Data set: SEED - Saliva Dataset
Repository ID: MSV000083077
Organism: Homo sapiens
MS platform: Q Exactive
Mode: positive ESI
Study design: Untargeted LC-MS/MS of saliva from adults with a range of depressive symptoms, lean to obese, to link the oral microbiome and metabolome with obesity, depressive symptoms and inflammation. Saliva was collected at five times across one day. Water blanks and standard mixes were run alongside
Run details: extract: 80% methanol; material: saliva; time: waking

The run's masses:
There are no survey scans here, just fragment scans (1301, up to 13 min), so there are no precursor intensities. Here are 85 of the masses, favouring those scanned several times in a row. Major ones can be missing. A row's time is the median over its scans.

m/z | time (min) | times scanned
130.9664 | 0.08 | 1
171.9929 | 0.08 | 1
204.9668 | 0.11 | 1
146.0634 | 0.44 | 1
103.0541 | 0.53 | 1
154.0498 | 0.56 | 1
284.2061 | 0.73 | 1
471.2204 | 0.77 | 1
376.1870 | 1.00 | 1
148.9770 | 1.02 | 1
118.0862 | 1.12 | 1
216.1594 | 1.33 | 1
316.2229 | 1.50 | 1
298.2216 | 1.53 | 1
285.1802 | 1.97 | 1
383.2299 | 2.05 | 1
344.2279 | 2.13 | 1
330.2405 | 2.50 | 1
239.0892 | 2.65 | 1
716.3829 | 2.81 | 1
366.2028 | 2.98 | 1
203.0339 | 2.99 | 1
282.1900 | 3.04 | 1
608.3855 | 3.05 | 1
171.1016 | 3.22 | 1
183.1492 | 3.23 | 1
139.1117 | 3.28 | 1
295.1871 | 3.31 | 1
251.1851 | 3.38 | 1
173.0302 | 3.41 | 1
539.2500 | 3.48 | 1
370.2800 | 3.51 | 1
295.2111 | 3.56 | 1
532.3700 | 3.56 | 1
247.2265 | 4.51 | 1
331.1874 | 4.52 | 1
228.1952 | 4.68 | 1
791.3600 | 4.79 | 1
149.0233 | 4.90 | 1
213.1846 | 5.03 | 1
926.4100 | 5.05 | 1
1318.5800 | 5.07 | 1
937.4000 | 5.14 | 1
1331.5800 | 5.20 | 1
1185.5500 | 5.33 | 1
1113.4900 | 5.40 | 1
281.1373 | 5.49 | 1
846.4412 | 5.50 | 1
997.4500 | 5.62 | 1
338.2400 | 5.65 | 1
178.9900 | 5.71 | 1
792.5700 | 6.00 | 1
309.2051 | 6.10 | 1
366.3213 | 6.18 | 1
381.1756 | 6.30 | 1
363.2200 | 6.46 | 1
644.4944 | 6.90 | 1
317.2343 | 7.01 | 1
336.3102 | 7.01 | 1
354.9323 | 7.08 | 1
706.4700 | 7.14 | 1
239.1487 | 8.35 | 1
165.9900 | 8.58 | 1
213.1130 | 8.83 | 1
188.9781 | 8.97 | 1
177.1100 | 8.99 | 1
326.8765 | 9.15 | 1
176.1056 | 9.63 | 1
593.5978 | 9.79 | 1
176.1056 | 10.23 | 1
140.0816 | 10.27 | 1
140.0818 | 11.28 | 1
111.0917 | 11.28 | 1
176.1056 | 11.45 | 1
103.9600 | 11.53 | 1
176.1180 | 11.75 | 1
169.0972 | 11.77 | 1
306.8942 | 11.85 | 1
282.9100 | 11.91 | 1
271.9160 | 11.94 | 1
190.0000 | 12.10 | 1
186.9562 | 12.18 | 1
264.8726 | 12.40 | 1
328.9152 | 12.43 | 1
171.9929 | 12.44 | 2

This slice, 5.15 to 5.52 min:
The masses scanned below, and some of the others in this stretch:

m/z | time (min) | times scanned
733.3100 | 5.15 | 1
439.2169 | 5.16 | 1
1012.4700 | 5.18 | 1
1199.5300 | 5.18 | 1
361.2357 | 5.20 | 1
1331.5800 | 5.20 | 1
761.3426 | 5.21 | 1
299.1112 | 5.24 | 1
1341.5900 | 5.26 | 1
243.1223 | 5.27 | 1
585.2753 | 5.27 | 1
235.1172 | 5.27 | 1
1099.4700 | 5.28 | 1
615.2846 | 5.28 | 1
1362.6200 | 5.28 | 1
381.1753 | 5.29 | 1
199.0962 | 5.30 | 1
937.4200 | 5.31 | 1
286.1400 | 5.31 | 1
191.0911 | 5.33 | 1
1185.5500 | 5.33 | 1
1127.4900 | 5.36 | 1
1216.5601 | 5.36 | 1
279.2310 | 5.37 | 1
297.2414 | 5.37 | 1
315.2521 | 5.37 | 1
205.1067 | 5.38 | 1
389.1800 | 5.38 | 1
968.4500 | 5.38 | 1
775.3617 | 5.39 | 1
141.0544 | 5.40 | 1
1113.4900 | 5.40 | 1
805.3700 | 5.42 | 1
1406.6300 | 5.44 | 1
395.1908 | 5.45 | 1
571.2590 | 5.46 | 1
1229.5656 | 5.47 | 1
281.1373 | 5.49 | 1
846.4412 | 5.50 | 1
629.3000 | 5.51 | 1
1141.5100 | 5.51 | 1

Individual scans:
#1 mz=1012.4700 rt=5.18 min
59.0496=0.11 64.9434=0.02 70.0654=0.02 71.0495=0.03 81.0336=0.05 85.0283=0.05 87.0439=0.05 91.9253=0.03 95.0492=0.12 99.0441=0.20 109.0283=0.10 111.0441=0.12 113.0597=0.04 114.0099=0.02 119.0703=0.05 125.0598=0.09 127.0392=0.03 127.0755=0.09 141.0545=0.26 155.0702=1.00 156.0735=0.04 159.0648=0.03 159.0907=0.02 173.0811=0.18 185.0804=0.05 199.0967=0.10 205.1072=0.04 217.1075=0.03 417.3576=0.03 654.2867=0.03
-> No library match. Formula: undetermined. Fragments with one fitting formula: 155.0702 C8H11O3+, 141.0545 C7H9O3+, 111.0441 C6H7O2+, 99.0441 C5H7O2+, 95.0492 C6H7O+.

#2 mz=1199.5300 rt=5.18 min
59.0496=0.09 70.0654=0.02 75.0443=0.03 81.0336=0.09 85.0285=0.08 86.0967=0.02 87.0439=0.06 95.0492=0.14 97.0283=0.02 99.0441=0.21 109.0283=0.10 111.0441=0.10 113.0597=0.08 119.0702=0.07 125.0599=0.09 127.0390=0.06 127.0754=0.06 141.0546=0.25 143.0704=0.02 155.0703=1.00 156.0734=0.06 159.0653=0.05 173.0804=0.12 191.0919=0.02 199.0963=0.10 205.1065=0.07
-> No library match. Formula: undetermined. Fragments with one fitting formula: 155.0703 C8H11O3+, 141.0546 C7H9O3+, 109.0283 C6H5O2+, 99.0441 C5H7O2+, 95.0492 C6H7O+.

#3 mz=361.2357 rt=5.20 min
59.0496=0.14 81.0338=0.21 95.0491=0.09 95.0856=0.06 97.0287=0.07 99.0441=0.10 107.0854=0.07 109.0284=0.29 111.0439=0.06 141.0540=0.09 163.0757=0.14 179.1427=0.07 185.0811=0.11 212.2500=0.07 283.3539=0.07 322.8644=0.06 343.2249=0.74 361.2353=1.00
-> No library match. Tentative formulas, best first: C20H34NaO4+, score 0.61. Top candidate: [M+Na]+ of C20H34O4. Mass differences fit H2O to 343.2249. Fragments with one fitting formula: 109.0284 C6H5O2+, 99.0441 C5H7O2+, 95.0491 C6H7O+, 81.0338 C5H5O+, 59.0496 C3H7O+.

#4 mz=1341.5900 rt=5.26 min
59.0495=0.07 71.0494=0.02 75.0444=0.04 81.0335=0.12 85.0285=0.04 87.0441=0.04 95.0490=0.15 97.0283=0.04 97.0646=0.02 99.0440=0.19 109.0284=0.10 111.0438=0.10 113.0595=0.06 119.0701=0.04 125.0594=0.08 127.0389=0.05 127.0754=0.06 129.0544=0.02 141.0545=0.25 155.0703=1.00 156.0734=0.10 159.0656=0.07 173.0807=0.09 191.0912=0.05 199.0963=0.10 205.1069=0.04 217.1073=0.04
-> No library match. Formula: undetermined. Fragments with one fitting formula: 155.0703 C8H11O3+, 141.0545 C7H9O3+, 99.0440 C5H7O2+, 95.0490 C6H7O+, 81.0335 C5H5O+.

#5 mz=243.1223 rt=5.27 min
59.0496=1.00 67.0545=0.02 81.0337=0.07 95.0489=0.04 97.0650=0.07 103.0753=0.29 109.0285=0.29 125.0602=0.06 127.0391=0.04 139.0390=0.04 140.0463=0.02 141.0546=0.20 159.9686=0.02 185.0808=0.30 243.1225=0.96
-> Ion formula C12H19O5+; adduct and structure open.

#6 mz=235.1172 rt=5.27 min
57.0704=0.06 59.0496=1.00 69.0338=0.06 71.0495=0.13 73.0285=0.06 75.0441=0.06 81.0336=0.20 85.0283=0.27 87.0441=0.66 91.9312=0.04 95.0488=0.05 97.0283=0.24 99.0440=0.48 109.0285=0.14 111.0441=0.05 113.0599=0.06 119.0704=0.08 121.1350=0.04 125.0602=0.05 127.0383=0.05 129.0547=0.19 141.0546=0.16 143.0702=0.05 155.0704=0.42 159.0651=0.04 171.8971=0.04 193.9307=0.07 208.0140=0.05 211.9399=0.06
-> Ion formula C10H19O6+; adduct and structure open.

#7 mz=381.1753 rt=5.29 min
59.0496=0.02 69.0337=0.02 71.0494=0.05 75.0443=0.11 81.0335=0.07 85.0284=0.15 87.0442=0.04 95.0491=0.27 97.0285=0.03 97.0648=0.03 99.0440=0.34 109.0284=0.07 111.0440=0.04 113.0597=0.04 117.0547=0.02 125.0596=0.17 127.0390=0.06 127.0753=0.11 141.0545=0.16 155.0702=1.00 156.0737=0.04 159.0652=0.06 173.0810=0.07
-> Ion formula C16H29O10+; adduct and structure open.

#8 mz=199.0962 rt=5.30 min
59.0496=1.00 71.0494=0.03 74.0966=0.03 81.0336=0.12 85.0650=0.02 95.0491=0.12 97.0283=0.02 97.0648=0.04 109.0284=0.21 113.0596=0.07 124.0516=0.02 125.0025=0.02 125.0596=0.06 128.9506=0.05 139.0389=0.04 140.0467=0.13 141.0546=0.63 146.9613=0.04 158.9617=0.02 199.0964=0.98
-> Ion formula C10H15O4+; adduct and structure open.

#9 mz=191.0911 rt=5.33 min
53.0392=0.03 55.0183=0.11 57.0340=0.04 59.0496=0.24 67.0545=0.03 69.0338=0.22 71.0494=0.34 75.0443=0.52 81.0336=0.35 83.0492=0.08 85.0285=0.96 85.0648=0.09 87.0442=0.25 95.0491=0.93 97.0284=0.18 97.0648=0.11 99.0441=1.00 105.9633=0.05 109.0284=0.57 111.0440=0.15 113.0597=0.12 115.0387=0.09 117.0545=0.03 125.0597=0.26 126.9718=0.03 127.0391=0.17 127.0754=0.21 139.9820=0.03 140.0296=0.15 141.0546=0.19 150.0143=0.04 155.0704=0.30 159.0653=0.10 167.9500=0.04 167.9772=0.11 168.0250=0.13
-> Ion formula C8H15O5+; adduct and structure open.
Ranked candidates: 2,3-dimethoxy-6,8-dioxabicyclo[3.2.1]octan-4-ol, COC1C2COC(O2)C(O)C1OC as [M+H]+: 10% | COCC1OC(O)C(OC)C(O)C1O as [M+H-H2O]+: 9% | other: 81%

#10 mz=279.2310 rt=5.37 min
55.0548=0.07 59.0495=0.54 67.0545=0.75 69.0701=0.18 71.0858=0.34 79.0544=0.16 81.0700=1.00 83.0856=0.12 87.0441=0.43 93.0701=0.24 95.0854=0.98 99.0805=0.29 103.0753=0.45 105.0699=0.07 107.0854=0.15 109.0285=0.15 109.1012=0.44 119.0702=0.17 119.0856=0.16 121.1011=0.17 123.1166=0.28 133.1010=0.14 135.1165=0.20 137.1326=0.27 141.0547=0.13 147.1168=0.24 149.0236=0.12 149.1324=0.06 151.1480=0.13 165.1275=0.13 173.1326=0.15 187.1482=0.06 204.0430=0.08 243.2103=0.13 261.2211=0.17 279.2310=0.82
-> Ion formula C18H31O2+; adduct and structure open. Likely class: Fatty Acyls.

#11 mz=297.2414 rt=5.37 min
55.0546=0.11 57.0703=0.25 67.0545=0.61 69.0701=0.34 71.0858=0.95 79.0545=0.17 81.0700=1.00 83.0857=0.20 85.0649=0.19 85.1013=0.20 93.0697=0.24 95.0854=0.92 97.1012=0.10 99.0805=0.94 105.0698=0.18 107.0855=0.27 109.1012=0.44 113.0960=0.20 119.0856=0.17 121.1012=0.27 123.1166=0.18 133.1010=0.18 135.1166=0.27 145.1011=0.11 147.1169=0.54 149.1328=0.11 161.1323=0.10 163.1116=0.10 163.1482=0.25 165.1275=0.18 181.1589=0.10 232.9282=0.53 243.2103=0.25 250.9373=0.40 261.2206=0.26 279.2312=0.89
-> Ion formula C18H33O3+; adduct and structure open.

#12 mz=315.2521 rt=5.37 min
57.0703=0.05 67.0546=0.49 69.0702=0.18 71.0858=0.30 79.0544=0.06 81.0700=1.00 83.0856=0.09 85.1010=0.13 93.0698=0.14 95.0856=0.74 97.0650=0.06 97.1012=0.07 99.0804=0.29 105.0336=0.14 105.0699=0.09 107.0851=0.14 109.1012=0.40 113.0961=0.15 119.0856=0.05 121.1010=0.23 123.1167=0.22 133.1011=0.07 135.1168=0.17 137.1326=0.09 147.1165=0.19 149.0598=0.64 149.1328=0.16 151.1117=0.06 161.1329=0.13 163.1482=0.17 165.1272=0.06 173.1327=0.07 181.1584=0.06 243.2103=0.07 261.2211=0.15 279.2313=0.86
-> A weak lead: FA 18:1;O2, C18H34O4, [M+H]+.

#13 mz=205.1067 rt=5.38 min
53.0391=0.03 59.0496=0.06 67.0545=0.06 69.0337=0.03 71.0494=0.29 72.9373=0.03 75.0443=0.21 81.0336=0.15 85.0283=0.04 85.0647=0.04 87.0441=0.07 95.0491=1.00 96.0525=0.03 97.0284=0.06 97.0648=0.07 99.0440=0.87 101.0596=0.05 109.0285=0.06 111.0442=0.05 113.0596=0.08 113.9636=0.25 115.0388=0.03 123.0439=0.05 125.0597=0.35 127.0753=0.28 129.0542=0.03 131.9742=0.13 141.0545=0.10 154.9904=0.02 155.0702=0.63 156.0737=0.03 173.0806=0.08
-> Ion formula C9H17O5+; adduct and structure open.

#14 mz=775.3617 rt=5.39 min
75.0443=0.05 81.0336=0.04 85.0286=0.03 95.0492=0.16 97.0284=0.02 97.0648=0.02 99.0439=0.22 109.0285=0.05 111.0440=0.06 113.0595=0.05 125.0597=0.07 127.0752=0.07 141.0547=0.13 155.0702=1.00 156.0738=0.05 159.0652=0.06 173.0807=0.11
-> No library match. Formula: undetermined. Fragments with one fitting formula: 155.0702 C8H11O3+, 141.0547 C7H9O3+, 125.0597 C7H9O2+, 99.0439 C5H7O2+, 95.0492 C6H7O+.

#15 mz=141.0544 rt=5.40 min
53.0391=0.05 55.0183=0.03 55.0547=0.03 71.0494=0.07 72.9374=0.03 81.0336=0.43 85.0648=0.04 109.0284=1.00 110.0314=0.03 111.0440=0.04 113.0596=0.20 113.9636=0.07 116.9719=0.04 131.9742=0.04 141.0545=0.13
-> Ion formula C7H9O3+; adduct and structure open.

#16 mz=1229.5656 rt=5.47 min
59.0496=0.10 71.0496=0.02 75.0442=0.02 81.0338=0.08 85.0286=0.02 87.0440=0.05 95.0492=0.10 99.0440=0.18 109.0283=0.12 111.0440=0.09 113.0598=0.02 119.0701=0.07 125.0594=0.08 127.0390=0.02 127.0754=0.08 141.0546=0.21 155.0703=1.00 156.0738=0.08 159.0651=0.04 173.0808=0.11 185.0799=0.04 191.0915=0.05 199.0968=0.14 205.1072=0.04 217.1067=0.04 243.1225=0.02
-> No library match. Formula: undetermined. Fragments with one fitting formula: 155.0703 C8H11O3+, 141.0546 C7H9O3+, 109.0283 C6H5O2+, 99.0440 C5H7O2+, 95.0492 C6H7O+.

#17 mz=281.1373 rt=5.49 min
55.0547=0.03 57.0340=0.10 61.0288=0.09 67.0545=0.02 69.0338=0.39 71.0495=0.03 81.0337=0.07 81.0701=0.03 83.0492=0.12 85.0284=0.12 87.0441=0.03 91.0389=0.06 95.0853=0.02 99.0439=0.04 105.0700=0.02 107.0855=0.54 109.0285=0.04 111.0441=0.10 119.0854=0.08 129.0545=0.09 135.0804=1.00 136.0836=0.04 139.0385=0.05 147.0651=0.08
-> Ion formula C15H21O5+; adduct and structure open.
Ranked candidates for C15H22O6 [M+H-H2O]+: Cc1ccc(C2OC(CO)C(O)C(C(O)CO)O2)cc1C: 27% | Cc1ccc(C2OCC(O)C(C(O)C(O)CO)O2)cc1C: 9% | Cc1ccc(C2OCC(O)C(C(O)C(O)CO)O2)c(C)c1: 7% | other: 57%

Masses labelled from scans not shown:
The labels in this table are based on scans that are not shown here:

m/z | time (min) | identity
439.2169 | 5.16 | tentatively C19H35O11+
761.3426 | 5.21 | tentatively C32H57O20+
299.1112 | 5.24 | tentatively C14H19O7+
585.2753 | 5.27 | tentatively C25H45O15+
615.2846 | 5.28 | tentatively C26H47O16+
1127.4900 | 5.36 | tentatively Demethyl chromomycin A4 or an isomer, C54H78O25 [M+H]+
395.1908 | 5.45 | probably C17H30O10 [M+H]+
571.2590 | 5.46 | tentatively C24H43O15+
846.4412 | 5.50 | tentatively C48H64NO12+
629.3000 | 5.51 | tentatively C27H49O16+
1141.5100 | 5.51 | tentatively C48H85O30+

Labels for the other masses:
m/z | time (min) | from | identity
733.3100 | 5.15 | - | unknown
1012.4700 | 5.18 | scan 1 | unknown
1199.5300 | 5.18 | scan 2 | unknown
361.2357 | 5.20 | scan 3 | unknown
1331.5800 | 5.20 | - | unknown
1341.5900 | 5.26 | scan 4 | unknown
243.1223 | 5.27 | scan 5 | C12H19O5+
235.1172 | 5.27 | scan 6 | C10H19O6+
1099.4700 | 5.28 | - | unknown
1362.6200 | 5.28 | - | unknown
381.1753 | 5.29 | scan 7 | C16H29O10+
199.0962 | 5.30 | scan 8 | C10H15O4+
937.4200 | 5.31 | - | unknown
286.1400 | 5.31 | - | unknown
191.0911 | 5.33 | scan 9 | C8H15O5+
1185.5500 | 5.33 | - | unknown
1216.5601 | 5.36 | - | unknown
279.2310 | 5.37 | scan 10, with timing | probably [M+H-2H2O]+ of the molecule that gives 315.2521 (tentatively FA 18:1;O2)
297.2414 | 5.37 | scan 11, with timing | probably [M+H-H2O]+ of the molecule that gives 315.2521 (tentatively FA 18:1;O2)
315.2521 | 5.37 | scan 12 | tentatively FA 18:1;O2, C18H34O4 [M+H]+
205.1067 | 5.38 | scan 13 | C9H17O5+
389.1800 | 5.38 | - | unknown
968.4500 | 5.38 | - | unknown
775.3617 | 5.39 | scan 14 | unknown
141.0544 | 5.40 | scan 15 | C7H9O3+
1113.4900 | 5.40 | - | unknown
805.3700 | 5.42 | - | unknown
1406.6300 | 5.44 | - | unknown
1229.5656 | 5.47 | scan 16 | unknown
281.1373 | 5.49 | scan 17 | C15H21O5+

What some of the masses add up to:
- At 5.37 min, 3 masses probably come from one molecule, tentatively FA 18:1;O2 (C18H34O4): 315.2521 [M+H]+, 297.2414 [M+H-H2O]+ and 279.2310 [M+H-2H2O]+.